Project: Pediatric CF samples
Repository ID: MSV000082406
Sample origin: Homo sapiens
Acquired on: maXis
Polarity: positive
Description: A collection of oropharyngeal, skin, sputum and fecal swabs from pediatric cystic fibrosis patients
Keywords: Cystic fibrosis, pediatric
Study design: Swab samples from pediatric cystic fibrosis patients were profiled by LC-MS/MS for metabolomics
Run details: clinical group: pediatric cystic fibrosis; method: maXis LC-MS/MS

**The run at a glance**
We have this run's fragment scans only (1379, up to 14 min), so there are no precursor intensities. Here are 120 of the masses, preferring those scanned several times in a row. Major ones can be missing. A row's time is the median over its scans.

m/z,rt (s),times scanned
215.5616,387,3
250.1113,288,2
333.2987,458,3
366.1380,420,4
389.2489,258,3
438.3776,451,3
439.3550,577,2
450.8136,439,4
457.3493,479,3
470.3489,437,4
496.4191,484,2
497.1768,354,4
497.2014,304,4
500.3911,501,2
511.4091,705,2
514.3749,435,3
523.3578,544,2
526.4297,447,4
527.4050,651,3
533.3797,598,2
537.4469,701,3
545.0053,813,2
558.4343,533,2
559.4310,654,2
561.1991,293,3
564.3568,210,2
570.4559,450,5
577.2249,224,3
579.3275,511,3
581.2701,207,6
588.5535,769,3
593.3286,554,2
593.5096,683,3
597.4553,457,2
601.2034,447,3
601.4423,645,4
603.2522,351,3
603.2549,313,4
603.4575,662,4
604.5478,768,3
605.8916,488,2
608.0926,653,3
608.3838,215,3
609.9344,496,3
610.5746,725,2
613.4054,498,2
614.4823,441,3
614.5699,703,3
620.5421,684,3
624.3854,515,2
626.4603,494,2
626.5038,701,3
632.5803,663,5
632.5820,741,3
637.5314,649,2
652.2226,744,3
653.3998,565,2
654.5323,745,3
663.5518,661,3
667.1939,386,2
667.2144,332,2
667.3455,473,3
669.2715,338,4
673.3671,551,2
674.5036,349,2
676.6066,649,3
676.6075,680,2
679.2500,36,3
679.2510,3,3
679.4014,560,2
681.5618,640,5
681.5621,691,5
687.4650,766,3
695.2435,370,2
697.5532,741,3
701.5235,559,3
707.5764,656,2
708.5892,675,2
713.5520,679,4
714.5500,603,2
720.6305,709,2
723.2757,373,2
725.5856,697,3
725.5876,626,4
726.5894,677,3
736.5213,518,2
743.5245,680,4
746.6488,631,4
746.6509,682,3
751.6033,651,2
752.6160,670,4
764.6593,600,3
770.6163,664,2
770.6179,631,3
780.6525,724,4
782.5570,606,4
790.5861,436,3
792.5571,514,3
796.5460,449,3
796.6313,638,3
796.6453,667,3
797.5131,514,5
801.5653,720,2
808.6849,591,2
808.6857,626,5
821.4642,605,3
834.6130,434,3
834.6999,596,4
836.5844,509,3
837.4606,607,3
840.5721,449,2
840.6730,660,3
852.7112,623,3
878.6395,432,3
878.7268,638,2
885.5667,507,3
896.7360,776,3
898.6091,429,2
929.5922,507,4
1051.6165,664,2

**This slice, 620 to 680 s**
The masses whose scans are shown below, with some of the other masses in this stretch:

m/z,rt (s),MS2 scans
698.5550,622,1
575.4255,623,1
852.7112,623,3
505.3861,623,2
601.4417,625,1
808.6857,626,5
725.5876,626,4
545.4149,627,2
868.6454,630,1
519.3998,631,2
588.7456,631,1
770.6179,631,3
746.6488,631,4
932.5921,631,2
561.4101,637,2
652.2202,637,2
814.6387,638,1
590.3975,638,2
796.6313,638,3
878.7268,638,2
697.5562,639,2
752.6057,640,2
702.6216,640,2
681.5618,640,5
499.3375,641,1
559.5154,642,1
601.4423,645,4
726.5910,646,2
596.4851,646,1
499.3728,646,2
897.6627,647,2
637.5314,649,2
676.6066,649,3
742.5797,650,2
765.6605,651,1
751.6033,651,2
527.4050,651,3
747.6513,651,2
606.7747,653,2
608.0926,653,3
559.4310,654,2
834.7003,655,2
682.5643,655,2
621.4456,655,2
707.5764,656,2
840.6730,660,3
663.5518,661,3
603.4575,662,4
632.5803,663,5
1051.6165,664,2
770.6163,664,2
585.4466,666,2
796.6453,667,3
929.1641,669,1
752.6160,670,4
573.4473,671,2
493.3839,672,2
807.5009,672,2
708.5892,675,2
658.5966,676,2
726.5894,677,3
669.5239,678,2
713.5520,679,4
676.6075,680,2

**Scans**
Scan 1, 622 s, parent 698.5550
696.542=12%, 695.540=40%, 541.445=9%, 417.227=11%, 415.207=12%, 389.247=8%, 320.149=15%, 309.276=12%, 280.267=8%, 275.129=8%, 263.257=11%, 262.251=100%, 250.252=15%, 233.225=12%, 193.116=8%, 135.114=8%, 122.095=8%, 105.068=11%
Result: C40H76NO8+; most likely C40H75NO8 as [M+H]+. No structure assigned. Confidence 0.87. Likely class: Sphingolipids.
Annotated peaks:
- 122.095: C8H12N+
- 233.225: C17H29+
- 250.252: C17H32N+
- 262.251: C18H32N+
- 320.149: C17H22NO5+
- 541.445: C32H61O6+

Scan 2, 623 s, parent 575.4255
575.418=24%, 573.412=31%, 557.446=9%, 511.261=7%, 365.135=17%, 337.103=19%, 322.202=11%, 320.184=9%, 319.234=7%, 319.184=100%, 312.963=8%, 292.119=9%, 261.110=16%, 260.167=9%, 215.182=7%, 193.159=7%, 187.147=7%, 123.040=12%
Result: Tentative composition C35H59O6+. This scan alone may not settle the call. Some main peaks are unassigned, so the spectrum may be mixed.

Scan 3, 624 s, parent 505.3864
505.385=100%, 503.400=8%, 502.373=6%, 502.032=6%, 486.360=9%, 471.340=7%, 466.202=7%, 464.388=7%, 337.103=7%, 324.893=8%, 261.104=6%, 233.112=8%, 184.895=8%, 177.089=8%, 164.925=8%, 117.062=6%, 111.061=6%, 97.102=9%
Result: Tentative composition C31H53O5+. This scan alone may not settle the call.

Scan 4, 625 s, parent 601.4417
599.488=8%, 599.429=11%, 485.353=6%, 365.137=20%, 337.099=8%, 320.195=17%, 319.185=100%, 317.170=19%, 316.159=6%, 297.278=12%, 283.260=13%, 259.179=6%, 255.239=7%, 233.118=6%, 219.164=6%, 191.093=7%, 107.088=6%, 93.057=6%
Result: Tentative composition C37H61O6+. This scan alone may not settle the call. Some main peaks are unassigned, so the spectrum may be mixed.

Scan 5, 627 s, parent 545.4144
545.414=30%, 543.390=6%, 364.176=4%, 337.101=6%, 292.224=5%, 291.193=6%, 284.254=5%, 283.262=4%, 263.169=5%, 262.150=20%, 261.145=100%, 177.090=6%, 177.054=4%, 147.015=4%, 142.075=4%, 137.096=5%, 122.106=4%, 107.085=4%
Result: C32H58NaO5+; most likely C32H58O5 as [M+Na]+. No structure assigned. This scan alone may not settle the call. Confidence 0.78.
Annotated peaks:
- 107.085: C8H11+
- 137.096: C9H13O+
- 177.054: C10H9O3+
- 177.090: C11H13O2+
- 261.145: C14H22NaO3+
- 283.262: C18H35O2+
- 291.193: C16H28NaO3+
- 545.414: precursor

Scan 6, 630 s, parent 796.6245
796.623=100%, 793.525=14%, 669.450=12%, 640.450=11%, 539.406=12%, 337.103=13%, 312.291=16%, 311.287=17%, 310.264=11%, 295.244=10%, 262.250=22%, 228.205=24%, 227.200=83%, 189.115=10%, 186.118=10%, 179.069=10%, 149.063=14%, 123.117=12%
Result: Low-mass fragments fit 123.117 C9H15+. No formula scored well. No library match.

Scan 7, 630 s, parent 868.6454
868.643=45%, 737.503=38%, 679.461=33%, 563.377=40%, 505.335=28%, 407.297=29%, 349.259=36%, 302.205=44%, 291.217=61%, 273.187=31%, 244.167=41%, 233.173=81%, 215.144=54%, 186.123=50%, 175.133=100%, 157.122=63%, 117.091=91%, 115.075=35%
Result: Low-mass fragments fit 157.122 C9H17O2+, 117.091 C6H13O2+. No formula scored well. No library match.

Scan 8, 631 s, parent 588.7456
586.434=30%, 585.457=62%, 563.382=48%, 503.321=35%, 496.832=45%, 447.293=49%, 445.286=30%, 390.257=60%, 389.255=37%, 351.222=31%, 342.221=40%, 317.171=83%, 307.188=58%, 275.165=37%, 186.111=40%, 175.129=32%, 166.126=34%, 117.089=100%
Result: No formula scored well. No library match.

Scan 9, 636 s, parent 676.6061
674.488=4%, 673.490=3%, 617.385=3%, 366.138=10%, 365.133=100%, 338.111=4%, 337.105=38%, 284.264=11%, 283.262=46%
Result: Tentative composition C39H82NO7+.

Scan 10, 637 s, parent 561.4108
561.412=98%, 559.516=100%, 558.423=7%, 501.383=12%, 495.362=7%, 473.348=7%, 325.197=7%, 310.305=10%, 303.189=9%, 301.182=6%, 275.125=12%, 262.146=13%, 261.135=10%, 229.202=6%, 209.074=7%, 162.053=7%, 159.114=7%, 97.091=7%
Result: Tentative composition C34H57O6+. This scan alone may not settle the call. Some main peaks are unassigned, so the spectrum may be mixed.

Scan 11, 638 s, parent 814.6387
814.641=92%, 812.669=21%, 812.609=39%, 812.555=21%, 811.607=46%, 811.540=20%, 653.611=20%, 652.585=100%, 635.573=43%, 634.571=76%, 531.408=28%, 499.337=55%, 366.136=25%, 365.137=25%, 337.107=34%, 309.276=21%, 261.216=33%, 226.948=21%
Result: Tentative composition C46H88NO10+.

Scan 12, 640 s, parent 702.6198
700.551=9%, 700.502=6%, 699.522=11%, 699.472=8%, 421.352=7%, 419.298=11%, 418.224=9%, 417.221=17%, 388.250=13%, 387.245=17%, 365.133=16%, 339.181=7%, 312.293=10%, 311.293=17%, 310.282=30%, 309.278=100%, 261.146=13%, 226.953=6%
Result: Candidate ion formulas, none certain: C41H84NO7+, score 0.10. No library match.

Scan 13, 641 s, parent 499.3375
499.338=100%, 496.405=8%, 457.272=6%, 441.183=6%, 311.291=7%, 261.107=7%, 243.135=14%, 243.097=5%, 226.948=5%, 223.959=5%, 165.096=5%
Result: Tentative composition C29H48NaO5+. This ion alone may not settle the call.

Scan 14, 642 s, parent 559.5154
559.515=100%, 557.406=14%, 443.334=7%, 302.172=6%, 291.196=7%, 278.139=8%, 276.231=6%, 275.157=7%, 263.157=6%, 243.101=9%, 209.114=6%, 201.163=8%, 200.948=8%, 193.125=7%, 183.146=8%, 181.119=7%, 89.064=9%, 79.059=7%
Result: Ion formula C34H68N2NaO2+; adduct and structure open. This ion alone may not settle the call.

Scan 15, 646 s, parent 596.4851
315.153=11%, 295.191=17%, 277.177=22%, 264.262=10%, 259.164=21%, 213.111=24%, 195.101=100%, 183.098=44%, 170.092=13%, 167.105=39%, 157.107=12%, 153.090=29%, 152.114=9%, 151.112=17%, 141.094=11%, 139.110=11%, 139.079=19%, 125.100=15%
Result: C35H66NO6+; most likely C35H62O6 as [M+NH4]+. No structure assigned. This scan alone may not settle the call. Confidence 0.85.
Annotated peaks:
- 139.110: C9H15O+
- 153.090: C9H13O2+
- 167.105: C10H15O2+
- 195.101: C11H15O3+
- 213.111: C11H17O4+
- 295.191: C20H25NO+•

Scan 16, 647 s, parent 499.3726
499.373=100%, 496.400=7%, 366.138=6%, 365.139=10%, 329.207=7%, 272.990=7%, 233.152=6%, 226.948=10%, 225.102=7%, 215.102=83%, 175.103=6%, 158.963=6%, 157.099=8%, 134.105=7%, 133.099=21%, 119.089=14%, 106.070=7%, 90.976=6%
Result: Tentative composition C30H52NaO4+. This scan alone may not settle the call.

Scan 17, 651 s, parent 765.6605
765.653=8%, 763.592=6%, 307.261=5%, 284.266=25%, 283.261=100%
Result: Tentative composition C43H90NO9+. The selected precursor is its M+1 isotope peak. Confidence 0.59.

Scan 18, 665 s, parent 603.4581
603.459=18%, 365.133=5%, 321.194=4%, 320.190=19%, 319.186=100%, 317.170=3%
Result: Tentative composition C35H64NaO6+. Confidence 0.56.
Possible structures for C35H64O6 [M+Na]+ (probability):
- 0.04 Longifolicin, CCCCCCCCCCCCCCC(O)C1CCC(C(O)CCC(O)CCCCCCCC2=CC(C)OC2=O)O1
- 0.04 Murisolin, CCCCCCCCCCCCC(O)C1CCC(C(O)CCCCCCCCCCC(O)CC2=CC(C)OC2=O)O1
- 0.03 Corossoline, CCCCCCCCCCCCC(O)C1CCC(C(O)CCCCC(O)CCCCCCCC2=CC(C)OC2=O)O1
- 0.89 other
Annotated peaks:
- 319.186: C17H28NaO4+
- 603.459: precursor

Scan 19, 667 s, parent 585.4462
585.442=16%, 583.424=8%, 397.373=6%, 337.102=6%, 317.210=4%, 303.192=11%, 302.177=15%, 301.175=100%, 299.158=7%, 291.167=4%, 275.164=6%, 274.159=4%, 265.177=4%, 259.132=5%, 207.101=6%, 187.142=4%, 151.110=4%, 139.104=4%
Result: Tentative composition C37H61O5+. This scan alone may not settle the call. Some main peaks are unassigned, so the spectrum may be mixed.

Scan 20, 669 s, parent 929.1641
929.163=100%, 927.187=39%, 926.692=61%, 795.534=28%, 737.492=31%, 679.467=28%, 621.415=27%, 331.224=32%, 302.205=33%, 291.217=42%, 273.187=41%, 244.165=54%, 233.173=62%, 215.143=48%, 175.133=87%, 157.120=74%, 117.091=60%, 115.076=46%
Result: Low-mass fragments fit 117.091 C6H13O2+. No formula scored well. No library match.

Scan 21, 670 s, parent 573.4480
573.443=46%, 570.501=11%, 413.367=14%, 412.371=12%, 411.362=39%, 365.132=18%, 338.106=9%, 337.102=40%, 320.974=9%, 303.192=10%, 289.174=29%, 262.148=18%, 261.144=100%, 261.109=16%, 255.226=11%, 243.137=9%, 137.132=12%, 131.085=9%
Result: Ion formula C36H61O5+; adduct and structure open. This scan alone may not settle the call. Some main peaks are unassigned, so the spectrum may be mixed.

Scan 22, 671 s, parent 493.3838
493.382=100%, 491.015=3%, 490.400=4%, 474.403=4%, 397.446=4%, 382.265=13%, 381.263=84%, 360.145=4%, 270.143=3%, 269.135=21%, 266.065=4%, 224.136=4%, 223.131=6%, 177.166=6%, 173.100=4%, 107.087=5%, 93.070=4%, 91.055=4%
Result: Ion formula C28H54NaO5+; adduct and structure open. This scan alone may not settle the call.

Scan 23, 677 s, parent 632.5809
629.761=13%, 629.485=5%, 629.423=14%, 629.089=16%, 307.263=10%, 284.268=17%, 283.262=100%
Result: Tentative composition C37H78NO6+. Confidence 0.62.
Possible structures for C37H74O6 [M+NH4]+ (probability):
- 0.49 CCCCCCCCCCCCCCCC(=O)OCCOCCOCCOCCOCCCCCCCCCCCCC
- 0.51 other
Annotated peaks:
- 283.262: C18H35O2+
- 307.263: C20H35O2+

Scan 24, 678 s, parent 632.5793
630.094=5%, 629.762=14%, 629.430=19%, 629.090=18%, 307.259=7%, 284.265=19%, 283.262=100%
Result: Tentative composition C37H78NO6+. Confidence 0.62.
Possible structures for C37H74O6 [M+NH4]+ (probability):
- 0.49 CCCCCCCCCCCCCCCC(=O)OCCOCCOCCOCCOCCCCCCCCCCCCC
- 0.51 other
Annotated peaks:
- 283.262: C18H35O2+

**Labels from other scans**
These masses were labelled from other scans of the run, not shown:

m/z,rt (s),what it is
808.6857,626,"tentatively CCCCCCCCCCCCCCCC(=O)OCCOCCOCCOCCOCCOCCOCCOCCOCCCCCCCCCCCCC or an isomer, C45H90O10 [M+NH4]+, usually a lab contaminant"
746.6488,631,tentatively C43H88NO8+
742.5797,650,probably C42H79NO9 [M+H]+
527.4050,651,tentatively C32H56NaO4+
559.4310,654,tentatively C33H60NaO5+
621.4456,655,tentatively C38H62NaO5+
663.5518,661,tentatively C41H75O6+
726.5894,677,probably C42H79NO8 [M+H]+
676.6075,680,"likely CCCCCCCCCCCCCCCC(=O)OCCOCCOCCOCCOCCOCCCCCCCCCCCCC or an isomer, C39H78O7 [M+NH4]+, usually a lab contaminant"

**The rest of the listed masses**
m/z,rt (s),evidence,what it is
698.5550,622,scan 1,probably C40H75NO8 [M+H]+
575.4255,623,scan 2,tentatively C35H59O6+ (the spectrum may be mixed)
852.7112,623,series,"likely an ethoxylated polymer, one of a series 44.026 Da apart in neutral mass"
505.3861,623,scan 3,tentatively C31H53O5+
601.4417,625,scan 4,tentatively C37H61O6+ (the spectrum may be mixed)
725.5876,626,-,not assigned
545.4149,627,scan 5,probably C32H58O5 [M+Na]+
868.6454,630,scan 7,not assigned
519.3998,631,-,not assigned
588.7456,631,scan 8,not assigned
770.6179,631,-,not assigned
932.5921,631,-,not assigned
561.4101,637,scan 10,tentatively C34H57O6+ (the spectrum may be mixed)
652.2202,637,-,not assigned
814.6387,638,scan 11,tentatively C46H88NO10+
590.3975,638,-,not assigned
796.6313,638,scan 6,not assigned
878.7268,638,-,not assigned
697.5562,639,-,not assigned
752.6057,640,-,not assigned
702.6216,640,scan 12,not assigned
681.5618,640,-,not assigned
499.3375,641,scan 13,tentatively C29H48NaO5+
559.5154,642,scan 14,probably C34H68N2NaO2+
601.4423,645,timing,probably [M+Na]+ of the molecule that gives 596.4851 (C35H62O6)
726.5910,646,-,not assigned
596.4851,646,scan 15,probably C35H62O6 [M+NH4]+
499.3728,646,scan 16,tentatively C30H52NaO4+
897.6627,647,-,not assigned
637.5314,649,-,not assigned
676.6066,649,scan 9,"tentatively C39H82NO7+, in a PEG-type series, so probably a contaminant"
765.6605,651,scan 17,perhaps an isotope peak of C43H90NO9+
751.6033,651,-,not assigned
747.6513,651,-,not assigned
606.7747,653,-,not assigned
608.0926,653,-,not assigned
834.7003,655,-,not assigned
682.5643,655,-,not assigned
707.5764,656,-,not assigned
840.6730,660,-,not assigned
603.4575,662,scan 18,tentatively C35H64NaO6+
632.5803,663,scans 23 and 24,"tentatively C37H78NO6+, in a PEG-type series, so probably a contaminant"
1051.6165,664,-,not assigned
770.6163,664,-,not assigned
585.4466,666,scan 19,tentatively C37H61O5+ (the spectrum may be mixed)
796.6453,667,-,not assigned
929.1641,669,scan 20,not assigned
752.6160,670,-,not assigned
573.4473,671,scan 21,probably C36H61O5+ (the spectrum may be mixed)
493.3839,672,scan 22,probably C28H54NaO5+
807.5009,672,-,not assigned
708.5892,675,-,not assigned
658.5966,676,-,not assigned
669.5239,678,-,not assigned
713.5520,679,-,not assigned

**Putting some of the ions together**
- At 646 s, 2 masses probably come from one molecule, C35H62O6: 596.4851 [M+NH4]+ and 601.4423 [M+Na]+.